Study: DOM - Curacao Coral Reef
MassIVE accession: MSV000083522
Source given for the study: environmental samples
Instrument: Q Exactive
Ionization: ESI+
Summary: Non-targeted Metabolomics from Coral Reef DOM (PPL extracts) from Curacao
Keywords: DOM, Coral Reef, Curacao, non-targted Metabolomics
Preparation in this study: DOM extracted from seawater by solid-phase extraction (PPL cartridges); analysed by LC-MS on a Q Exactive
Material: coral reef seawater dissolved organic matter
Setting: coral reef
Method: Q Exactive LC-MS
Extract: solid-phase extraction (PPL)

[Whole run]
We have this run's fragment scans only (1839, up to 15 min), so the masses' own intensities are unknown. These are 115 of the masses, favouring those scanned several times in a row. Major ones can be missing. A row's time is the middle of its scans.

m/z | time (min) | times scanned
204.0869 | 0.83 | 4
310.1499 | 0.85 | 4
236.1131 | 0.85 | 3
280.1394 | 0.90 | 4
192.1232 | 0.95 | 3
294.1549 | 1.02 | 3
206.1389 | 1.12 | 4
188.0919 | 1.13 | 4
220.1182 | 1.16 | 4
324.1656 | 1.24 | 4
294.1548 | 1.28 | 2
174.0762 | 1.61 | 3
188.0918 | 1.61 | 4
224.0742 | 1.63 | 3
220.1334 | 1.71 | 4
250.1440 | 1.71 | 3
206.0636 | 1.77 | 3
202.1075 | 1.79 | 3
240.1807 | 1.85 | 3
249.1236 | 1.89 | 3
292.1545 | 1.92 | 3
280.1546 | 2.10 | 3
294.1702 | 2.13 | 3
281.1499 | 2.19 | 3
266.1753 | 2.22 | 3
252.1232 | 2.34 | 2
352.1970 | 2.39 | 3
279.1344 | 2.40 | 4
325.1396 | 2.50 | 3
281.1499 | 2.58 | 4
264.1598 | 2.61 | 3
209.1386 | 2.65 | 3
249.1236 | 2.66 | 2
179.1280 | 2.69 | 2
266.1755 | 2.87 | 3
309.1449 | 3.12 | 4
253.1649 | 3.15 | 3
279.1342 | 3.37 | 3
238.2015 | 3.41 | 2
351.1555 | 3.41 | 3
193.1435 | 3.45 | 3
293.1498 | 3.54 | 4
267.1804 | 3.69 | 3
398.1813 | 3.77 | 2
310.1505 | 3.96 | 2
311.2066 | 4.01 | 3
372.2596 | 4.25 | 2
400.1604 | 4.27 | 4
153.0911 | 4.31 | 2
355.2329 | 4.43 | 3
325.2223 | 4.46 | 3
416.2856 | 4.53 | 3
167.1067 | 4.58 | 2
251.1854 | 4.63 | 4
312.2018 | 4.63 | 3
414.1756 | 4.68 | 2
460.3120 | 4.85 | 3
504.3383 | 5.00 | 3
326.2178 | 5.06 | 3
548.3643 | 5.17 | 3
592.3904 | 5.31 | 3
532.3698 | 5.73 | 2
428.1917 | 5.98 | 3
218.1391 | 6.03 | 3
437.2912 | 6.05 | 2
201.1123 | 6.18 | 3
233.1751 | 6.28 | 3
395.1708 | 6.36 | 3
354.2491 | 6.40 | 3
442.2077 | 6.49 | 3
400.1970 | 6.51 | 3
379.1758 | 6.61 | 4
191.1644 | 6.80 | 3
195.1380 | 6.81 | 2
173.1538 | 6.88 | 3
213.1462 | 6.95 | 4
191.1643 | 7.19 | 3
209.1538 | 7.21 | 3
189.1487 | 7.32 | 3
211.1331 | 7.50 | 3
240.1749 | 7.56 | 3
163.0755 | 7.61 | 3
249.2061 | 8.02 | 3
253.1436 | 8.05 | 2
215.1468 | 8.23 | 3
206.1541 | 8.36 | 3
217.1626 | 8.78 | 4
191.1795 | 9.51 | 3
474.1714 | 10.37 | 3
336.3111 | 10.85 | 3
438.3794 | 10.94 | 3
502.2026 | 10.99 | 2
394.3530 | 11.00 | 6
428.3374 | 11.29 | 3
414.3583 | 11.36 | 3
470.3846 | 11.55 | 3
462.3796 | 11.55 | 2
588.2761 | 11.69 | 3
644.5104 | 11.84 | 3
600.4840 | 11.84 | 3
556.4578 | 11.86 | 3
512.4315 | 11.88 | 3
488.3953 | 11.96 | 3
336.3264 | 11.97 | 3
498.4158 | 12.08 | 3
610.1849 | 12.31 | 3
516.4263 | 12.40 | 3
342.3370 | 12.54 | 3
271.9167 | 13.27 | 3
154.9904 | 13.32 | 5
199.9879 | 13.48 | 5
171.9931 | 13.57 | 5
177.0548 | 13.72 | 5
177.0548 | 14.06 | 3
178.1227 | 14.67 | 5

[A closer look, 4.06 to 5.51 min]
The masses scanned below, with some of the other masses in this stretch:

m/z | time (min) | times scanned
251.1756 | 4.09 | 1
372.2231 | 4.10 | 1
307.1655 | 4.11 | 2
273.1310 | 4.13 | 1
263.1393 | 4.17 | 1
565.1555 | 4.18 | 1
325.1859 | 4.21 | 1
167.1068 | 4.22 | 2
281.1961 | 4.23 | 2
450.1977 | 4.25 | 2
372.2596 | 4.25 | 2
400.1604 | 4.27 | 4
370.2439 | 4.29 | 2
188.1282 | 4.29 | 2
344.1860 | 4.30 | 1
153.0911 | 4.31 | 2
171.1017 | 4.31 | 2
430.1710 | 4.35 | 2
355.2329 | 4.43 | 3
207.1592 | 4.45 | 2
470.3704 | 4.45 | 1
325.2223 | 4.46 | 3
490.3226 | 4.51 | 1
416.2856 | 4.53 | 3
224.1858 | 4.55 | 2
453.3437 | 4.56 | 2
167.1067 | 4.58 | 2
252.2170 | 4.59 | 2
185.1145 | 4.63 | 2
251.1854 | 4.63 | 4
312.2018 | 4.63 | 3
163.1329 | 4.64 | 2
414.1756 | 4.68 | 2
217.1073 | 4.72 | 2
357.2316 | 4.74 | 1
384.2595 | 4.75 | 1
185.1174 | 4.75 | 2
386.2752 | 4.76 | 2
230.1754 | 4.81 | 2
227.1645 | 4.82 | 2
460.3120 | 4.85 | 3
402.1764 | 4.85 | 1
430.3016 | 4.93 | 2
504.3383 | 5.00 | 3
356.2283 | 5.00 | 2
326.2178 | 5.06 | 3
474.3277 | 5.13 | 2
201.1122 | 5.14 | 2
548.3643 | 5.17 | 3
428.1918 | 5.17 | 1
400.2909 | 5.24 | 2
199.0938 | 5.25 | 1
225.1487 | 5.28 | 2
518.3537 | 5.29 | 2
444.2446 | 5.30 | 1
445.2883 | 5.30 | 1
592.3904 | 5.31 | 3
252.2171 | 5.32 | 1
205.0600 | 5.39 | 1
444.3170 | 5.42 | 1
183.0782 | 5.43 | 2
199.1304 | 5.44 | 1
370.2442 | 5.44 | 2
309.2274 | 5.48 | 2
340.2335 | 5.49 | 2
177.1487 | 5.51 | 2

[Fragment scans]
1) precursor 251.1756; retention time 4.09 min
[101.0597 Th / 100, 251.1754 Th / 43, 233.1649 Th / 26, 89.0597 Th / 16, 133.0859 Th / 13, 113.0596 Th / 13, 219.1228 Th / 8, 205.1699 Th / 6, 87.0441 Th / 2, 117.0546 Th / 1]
Losses from the precursor: H2O to 233.1649. C14H23N2O2+; most likely C14H22N2O2 as [M+H]+. No structure assigned.
Structure candidates for C14H22N2O2 [M+H]+, most likely first:
CC(C)(Cc1ncc(C2CCCCC2)[nH]1)C(=O)O: 0.28
not listed: 0.72

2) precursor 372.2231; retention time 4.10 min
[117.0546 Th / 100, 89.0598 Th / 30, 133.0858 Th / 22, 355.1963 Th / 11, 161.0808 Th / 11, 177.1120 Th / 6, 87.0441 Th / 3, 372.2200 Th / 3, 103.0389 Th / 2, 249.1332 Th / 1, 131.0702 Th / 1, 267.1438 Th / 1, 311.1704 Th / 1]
Losses from the precursor: NH3 to 355.1963. Fragments: 355.1963 C15H31O9+, 133.0858 C6H13O3+, 117.0546 C5H9O3+, 89.0598 C4H9O2+. [M+NH4]+ of C15H30O9, probably COC(=O)COCCOCCOCCOCCOCCOCCO. Class: Carboxylic acids and derivatives.
Structure candidates for C15H30O9 [M+NH4]+, most likely first:
COC(=O)COCCOCCOCCOCCOCCOCCO: 0.73
O=C(O)CCOCCOCCOCCOCCOCCOCCO: 0.05
not listed: 0.22

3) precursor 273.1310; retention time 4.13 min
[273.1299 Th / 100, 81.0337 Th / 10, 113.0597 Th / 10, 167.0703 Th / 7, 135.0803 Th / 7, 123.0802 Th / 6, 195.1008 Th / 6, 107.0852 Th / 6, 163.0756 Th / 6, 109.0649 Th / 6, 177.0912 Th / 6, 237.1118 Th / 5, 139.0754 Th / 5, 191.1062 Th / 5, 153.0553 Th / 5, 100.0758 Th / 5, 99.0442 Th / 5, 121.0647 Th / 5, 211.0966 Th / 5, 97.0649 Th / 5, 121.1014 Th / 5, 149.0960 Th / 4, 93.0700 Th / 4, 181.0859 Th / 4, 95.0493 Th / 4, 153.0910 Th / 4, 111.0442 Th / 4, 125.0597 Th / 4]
C11H22NaO6+; most likely C11H22O6 as [M+Na]+. No structure assigned. Another ion of the same compound would help confirm this.

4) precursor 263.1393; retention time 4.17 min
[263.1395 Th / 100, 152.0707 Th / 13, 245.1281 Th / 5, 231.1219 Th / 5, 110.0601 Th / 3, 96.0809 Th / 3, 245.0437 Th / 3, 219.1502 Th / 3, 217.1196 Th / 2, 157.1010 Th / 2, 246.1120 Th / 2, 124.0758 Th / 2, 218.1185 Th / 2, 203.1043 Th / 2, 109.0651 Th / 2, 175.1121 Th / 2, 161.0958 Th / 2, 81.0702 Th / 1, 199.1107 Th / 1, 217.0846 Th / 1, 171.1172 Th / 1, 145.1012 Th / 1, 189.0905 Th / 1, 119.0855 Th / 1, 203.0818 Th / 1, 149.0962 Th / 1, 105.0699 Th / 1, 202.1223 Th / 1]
Losses from the precursor: NH3 to 246.1120, H2O to 245.1281, CO2 to 219.1502, CH3NO to 218.1185. C14H19N2O3+; most likely C14H18N2O3 as [M+H]+. No structure assigned. This scan alone may not settle the call.

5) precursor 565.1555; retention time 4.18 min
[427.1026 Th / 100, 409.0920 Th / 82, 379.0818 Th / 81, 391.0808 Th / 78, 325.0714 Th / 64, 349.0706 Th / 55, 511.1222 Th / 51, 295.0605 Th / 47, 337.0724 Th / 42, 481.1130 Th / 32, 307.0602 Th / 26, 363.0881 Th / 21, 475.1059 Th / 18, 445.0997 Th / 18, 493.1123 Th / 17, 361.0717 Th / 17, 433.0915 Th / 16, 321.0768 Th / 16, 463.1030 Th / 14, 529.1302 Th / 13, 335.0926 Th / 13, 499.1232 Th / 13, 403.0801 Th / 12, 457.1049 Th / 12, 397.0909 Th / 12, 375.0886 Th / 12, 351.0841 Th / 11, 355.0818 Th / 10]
Losses from the precursor: 3 H2O to 511.1222. Peaks explained: 511.1222 C26H23O11+, 427.1026 C22H19O9+, 325.0714 C18H13O6+, 295.0605 C17H11O5+. Isoschaftoside, O=c1cc(-c2ccc(O)cc2)oc2c(C3OC(CO)C(O)C(O)C3O)c(O)c(C3OCC(O)C(O)C3O)c(O)c12 or a close isomer (C26H28O14, [M+H]+).

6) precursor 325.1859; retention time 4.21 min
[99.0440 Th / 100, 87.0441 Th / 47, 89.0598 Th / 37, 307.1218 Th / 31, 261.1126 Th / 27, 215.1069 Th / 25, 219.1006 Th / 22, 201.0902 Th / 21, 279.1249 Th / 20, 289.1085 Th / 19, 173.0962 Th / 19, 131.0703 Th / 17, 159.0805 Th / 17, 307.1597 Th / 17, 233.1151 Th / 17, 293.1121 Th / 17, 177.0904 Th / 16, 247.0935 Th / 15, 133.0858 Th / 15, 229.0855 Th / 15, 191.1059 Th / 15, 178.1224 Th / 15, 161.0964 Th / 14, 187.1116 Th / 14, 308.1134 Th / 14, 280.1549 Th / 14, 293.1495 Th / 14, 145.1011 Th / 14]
Fragment formulas: 99.0440 C5H7O2+, 89.0598 C4H9O2+, 87.0441 C4H7O2+. C14H29O8+; most likely C14H28O8 as [M+H]+. No structure assigned.
Structure candidates for C14H28O8 [M+H]+, most likely first:
COC(=O)CCOCCOCCOCCOCCOCCO: 0.10
formylmethyl hexaethylene glycol, O=CCOCCOCCOCCOCCOCCOCCO: 0.07
not listed: 0.83

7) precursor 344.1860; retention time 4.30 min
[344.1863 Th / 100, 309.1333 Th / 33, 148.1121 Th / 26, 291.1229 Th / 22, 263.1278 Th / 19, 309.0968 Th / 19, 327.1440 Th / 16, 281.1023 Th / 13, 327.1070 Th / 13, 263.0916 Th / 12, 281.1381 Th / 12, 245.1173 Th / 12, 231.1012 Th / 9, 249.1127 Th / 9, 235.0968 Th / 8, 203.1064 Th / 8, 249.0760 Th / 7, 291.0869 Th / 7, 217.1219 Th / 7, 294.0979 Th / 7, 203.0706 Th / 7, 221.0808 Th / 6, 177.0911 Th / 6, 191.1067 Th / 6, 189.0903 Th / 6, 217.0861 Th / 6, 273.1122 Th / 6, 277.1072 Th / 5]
Assigned product ions: 263.1278 C15H19O4+, 245.1173 C15H17O3+, 148.1121 C10H14N+. Tentative composition C20H26NO4+.

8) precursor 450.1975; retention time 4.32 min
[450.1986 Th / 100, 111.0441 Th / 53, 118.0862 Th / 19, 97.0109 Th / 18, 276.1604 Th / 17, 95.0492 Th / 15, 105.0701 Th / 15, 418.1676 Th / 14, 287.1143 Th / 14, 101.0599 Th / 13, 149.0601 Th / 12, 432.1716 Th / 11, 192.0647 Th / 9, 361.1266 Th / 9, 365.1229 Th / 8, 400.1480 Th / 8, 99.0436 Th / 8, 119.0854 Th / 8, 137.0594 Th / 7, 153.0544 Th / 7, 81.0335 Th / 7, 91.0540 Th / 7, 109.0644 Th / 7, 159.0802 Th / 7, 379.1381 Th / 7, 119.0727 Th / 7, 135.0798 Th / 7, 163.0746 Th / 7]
Fragments with one fitting formula: 118.0862 C5H12NO2+, 111.0441 C6H7O2+, 105.0701 C8H9+, 101.0599 C5H9O2+, 95.0492 C6H7O+. No formula scored well. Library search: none.

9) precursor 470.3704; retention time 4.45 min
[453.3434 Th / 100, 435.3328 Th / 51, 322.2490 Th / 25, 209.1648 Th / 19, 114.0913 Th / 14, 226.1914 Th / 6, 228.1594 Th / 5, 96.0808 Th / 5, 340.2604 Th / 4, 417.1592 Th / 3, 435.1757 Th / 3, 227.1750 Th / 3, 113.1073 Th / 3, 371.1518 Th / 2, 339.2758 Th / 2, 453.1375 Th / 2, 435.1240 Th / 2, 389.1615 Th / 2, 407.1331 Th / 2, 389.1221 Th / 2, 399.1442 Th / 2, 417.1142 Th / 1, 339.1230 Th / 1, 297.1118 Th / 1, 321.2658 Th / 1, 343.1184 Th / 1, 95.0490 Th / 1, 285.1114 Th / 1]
Losses from the precursor: NH3 to 453.3434, H2O + NH3 to 435.3328. Assigned ions: 453.3434 C24H45N4O4+, 435.3328 C24H43N4O3+, 322.2490 C18H32N3O2+, 209.1648 C12H21N2O+. Tentatively O=C1CCCCCNC(=O)CCCCCNC(=O)CCCCCNC(=O)CCCCCN1 (C24H44N4O4, [M+NH4]+). Class: Lactams.
Structure candidates for C24H44N4O4 [M+NH4]+, most likely first:
O=C1CCCCCNC(=O)CCCCCNC(=O)CCCCCNC(=O)CCCCCN1: 0.62
not listed: 0.38

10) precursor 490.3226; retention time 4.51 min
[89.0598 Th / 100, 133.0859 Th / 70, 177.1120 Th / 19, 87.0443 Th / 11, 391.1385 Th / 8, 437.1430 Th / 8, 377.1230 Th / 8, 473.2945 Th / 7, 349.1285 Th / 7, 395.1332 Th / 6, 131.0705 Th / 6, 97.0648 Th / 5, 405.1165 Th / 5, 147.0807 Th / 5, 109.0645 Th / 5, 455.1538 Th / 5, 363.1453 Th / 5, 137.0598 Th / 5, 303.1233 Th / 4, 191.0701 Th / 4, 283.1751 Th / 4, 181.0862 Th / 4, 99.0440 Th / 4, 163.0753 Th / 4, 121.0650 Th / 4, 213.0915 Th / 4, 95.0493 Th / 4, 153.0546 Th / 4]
Peaks explained: 177.1120 C8H17O4+, 133.0859 C6H13O3+, 89.0598 C4H9O2+, 87.0443 C4H7O2+. C21H48NO11+; most likely C21H44O11 as [M+NH4]+. No structure assigned. Class: Organooxygen compounds.

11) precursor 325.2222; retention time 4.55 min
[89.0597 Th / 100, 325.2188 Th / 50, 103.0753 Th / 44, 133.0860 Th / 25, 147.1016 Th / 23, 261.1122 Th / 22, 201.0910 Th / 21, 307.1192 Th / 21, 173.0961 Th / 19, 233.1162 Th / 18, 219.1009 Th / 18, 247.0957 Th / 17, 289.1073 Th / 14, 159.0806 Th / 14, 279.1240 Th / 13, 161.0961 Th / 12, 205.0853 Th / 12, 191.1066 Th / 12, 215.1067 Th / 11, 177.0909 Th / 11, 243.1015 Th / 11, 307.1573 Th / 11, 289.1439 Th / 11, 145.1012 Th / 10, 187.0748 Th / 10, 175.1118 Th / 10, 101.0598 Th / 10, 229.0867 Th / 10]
Fragments with one fitting formula: 147.1016 C7H15O3+, 133.0860 C6H13O3+, 103.0753 C5H11O2+, 101.0598 C5H9O2+, 89.0597 C4H9O2+. Often a marker: 133.0860 (polyethylene glycol unit), 89.0597 (polyethylene glycol unit); isomers are possible. Candidate ion formulas, none certain: C15H33O7+ 0.21. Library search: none.

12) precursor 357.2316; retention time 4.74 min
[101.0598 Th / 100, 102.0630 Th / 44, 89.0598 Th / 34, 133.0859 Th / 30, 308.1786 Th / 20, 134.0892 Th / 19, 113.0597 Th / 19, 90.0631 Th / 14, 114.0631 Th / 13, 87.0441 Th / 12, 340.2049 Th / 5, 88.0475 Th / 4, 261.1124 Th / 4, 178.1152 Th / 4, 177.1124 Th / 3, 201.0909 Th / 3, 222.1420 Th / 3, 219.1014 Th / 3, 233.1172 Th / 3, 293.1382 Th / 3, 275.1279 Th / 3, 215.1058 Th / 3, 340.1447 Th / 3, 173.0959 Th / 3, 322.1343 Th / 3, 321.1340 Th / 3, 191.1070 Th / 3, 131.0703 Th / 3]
Fragments with one fitting formula: 133.0859 C6H13O3+, 113.0597 C6H9O2+, 101.0598 C5H9O2+, 89.0598 C4H9O2+, 87.0441 C4H7O2+. Often a marker: 133.0859 (polyethylene glycol unit), 89.0598 (polyethylene glycol unit); isomers are possible. No formula scored well. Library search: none.

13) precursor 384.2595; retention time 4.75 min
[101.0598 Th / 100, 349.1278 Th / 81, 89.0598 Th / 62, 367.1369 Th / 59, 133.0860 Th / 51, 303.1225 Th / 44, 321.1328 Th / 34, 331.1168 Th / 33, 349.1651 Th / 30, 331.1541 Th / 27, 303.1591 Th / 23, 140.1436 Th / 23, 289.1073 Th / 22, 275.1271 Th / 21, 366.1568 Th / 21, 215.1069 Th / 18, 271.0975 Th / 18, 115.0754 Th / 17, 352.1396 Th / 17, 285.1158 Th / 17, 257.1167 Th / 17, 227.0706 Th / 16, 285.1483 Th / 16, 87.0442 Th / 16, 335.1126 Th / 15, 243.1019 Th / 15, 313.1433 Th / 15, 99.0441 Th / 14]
Assigned ions: 133.0860 C6H13O3+, 101.0598 C5H9O2+, 89.0598 C4H9O2+. Composition C17H38NO8+; not identified further.

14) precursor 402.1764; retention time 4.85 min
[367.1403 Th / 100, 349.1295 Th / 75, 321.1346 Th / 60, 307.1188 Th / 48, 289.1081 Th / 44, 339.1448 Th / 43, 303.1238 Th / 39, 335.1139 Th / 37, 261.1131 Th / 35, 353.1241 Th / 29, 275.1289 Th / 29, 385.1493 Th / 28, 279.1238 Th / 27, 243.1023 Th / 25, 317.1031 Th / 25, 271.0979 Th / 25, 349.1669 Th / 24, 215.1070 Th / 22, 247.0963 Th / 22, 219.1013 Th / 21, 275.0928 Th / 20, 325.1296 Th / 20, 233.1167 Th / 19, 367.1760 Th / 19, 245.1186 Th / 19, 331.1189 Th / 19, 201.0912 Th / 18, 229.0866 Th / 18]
Losses from the precursor: NH3 to 385.1493, H2O + NH3 to 367.1403. C18H28NO9+; most likely C18H24O9 as [M+NH4]+. No structure assigned.

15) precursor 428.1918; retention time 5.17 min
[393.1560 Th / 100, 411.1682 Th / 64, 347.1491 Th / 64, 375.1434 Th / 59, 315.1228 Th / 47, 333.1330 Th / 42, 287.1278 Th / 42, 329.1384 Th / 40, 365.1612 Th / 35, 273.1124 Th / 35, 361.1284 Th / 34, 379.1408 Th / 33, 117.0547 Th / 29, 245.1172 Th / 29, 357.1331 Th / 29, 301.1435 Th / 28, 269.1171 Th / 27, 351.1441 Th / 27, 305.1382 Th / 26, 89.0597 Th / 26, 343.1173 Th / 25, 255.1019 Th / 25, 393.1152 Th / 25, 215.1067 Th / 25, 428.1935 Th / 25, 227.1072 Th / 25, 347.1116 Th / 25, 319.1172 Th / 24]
Peaks explained: 375.1434 C20H23O7+, 347.1491 C19H23O6+, 333.1330 C18H21O6+, 329.1384 C19H21O5+, 315.1228 C18H19O5+, 287.1278 C17H19O4+. C20H30NO9+; most likely C20H26O9 as [M+NH4]+. No structure assigned.

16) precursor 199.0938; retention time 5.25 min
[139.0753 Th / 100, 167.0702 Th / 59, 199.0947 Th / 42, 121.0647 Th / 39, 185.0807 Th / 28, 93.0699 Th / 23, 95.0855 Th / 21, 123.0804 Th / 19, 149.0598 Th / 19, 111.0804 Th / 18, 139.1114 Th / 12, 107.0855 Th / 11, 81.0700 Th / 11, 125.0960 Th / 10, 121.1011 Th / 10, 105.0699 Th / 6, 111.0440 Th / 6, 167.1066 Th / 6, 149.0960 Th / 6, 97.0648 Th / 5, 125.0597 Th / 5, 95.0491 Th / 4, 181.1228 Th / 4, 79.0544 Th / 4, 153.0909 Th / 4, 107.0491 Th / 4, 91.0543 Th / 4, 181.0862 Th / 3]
Tentative composition C8H16NaO4+. This scan alone may not settle the call.

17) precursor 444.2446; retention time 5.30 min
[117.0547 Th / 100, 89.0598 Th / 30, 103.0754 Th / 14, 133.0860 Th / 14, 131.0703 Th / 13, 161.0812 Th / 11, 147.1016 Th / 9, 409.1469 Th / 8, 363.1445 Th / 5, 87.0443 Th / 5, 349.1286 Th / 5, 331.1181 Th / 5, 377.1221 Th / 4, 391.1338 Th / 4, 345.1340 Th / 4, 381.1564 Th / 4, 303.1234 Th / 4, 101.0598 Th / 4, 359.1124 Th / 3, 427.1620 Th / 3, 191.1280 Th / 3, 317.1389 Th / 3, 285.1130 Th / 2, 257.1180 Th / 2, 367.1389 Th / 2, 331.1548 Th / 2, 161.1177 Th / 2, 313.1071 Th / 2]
Peaks explained: 117.0547 C5H9O3+, 89.0598 C4H9O2+. [M+NH4]+ of C18H34O11; a weak lead is COC(=O)COCCOCCOCCOCCOCCOCCOCC(=O)OC or something close to it.
Structure candidates for C18H34O11 [M+NH4]+, most likely first:
COC(=O)COCCOCCOCCOCCOCCOCCOCC(=O)OC: 0.27
O=C(O)CCOCCOCCOCCOCCOCCOCCOCCC(=O)O: 0.08
not listed: 0.65

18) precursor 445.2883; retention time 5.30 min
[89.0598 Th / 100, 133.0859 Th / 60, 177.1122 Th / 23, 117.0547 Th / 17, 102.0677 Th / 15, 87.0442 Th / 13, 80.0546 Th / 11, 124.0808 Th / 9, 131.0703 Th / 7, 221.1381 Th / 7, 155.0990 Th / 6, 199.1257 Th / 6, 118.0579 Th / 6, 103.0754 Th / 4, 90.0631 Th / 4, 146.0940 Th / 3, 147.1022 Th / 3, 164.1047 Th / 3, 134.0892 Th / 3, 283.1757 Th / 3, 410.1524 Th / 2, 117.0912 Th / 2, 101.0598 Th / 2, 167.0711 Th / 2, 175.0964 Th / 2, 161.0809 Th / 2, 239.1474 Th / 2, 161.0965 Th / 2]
Fragments with one fitting formula: 133.0859 C6H13O3+, 131.0703 C6H11O3+, 117.0547 C5H9O3+, 89.0598 C4H9O2+, 87.0442 C4H7O2+. Often a marker: 133.0859 (polyethylene glycol unit), 89.0598 (polyethylene glycol unit); isomers are possible. No formula scored well. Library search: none.

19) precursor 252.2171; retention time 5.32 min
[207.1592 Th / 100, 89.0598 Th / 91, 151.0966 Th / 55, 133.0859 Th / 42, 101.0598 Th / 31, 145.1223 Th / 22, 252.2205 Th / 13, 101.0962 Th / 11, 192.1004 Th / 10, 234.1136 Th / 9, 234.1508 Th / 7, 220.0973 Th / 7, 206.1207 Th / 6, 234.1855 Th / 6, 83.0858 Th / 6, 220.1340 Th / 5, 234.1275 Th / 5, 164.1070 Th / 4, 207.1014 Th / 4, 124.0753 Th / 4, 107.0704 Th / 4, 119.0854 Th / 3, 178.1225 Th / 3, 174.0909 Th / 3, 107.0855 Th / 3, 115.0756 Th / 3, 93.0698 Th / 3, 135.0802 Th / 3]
Losses from the precursor: C2H7N to 207.1592. Peaks explained: 207.1592 C10H23O4+, 89.0598 C4H9O2+. C12H30NO4+; most likely C12H26O4 as [M+NH4]+. No structure assigned.

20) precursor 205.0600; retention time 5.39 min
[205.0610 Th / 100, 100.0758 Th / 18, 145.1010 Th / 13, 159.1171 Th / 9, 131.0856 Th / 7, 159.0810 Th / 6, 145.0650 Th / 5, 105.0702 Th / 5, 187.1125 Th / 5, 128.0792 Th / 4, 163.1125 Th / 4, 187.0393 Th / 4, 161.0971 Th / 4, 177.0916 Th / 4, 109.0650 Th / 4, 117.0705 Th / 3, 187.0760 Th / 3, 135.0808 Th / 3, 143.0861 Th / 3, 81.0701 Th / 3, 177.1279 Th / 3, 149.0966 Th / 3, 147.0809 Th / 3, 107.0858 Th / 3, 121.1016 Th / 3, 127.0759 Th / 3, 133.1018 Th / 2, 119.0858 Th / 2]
Composition C6H15NaO4P+; not identified further. Another ion of the same compound would help confirm this.

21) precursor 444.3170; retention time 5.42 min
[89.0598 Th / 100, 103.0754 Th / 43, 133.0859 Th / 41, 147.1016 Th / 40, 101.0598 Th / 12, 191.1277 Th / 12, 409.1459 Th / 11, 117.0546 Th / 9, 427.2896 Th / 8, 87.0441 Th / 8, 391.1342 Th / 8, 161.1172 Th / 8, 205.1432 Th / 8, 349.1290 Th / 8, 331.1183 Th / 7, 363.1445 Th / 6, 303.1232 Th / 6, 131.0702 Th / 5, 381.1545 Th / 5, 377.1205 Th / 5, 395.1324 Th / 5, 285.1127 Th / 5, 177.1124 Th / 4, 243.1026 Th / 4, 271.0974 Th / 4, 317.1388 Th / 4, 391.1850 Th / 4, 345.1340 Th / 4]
C20H46NO9+; most likely C20H42O9 as [M+NH4]+. No structure assigned. Class: Organooxygen compounds.

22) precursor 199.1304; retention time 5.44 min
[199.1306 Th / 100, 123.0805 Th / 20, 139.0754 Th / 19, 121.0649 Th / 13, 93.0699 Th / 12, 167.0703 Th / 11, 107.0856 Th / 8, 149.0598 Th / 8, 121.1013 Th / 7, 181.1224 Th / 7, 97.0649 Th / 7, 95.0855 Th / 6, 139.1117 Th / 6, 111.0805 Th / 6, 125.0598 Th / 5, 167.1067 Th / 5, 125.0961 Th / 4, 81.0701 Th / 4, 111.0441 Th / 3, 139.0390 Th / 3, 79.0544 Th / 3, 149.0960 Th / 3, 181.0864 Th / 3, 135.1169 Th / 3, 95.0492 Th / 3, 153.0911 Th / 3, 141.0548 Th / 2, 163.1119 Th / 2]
Tentative composition C9H20NaO3+. Another ion of the same compound would help confirm this.

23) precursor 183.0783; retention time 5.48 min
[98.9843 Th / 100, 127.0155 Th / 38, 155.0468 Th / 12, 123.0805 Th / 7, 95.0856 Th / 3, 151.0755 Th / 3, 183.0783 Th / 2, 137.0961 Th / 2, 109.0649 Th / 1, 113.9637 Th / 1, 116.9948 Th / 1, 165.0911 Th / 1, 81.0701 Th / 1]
Best structure, with high confidence: Triethyl phosphate, CCOP(=O)(OCC)OCC (C6H15O4P, [M+H]+). Class: Organic phosphoric acids and derivatives.
Structure candidates for C6H15O4P [M+H]+, most likely first:
Triethyl phosphate, CCOP(=O)(OCC)OCC: 0.98
not listed: 0.02

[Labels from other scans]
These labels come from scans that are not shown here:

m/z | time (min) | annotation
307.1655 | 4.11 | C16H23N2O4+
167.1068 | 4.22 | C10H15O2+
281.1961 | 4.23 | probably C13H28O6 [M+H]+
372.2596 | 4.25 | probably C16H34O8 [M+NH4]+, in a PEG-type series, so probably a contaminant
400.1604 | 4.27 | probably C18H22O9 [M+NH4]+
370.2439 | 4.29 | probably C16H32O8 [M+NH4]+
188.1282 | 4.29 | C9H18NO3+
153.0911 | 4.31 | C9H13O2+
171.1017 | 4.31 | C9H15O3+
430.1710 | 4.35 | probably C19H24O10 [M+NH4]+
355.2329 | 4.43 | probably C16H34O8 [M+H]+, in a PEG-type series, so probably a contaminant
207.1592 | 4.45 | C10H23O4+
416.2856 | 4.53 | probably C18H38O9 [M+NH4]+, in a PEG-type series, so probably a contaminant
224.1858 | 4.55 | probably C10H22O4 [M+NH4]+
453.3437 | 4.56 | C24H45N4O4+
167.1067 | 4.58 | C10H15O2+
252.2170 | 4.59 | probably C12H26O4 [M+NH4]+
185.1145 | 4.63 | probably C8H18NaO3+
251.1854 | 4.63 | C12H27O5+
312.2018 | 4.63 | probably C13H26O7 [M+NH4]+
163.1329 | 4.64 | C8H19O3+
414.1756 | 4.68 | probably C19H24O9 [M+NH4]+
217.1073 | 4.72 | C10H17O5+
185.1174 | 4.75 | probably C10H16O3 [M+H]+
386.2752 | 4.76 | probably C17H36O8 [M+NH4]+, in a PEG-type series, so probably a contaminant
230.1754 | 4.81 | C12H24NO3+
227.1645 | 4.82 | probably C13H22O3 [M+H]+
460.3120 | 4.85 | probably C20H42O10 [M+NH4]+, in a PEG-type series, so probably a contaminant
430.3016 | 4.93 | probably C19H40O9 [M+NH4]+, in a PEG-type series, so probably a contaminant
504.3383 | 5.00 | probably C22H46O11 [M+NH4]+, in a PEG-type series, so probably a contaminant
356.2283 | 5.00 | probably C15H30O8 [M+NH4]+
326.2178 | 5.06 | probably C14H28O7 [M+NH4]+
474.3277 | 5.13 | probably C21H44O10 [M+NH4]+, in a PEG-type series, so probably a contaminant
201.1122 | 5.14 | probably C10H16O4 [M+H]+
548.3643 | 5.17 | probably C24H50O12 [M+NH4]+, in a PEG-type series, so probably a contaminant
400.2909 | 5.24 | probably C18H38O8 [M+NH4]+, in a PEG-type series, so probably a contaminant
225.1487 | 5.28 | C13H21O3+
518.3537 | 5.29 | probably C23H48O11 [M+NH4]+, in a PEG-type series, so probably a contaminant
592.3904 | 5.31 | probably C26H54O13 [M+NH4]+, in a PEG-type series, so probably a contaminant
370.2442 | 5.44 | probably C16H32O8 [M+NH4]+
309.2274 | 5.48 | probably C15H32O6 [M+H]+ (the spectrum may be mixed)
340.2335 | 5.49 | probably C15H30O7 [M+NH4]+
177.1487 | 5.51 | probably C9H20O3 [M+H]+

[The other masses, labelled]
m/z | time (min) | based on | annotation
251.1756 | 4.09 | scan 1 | probably C14H22N2O2 [M+H]+
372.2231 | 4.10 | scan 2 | likely COC(=O)COCCOCCOCCOCCOCCOCCO, C15H30O9 [M+NH4]+, usually a lab contaminant
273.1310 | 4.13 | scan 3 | probably C11H22O6 [M+Na]+
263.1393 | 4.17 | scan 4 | probably C14H18N2O3 [M+H]+
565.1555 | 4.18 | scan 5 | likely Isoschaftoside or an isomer, C26H28O14 [M+H]+
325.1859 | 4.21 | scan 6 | probably C14H28O8 [M+H]+
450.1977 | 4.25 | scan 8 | unknown
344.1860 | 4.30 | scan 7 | tentatively C20H26NO4+
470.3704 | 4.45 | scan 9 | tentatively O=C1CCCCCNC(=O)CCCCCNC(=O)CCCCCNC(=O)CCCCCN1, C24H44N4O4 [M+NH4]+, usually a lab contaminant
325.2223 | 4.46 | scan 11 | unknown
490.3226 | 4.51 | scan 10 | probably C21H44O11 [M+NH4]+, in a PEG-type series, so probably a contaminant
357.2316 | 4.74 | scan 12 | unknown
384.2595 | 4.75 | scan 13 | probably C17H38NO8+
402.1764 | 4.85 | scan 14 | probably C18H24O9 [M+NH4]+
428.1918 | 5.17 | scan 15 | probably C20H26O9 [M+NH4]+
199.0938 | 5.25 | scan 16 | tentatively C8H16NaO4+
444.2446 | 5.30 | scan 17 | tentatively COC(=O)COCCOCCOCCOCCOCCOCCOCC(=O)OC or an isomer, C18H34O11 [M+NH4]+, usually a lab contaminant
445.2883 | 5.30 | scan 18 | unknown
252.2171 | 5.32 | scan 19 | probably C12H26O4 [M+NH4]+
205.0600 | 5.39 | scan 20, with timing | probably [M+Na]+ of the molecule that gives 183.0782 (Triethyl phosphate), usually a lab contaminant
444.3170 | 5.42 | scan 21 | probably C20H42O9 [M+NH4]+, in a PEG-type series, so probably a contaminant
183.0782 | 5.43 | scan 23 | Triethyl phosphate, C6H15O4P [M+H]+, usually a lab contaminant
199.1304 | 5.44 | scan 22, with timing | probably [M+Na]+ of the molecule that gives 177.1487 (C9H20O3)

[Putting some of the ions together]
- At 5.43 min, 2 masses probably come from one molecule, Triethyl phosphate (C6H15O4P), usually a lab contaminant: 183.0782 [M+H]+ and 205.0600 [M+Na]+.
- At 5.51 min, 2 masses probably come from one molecule, C9H20O3: 177.1487 [M+H]+ and 199.1304 [M+Na]+.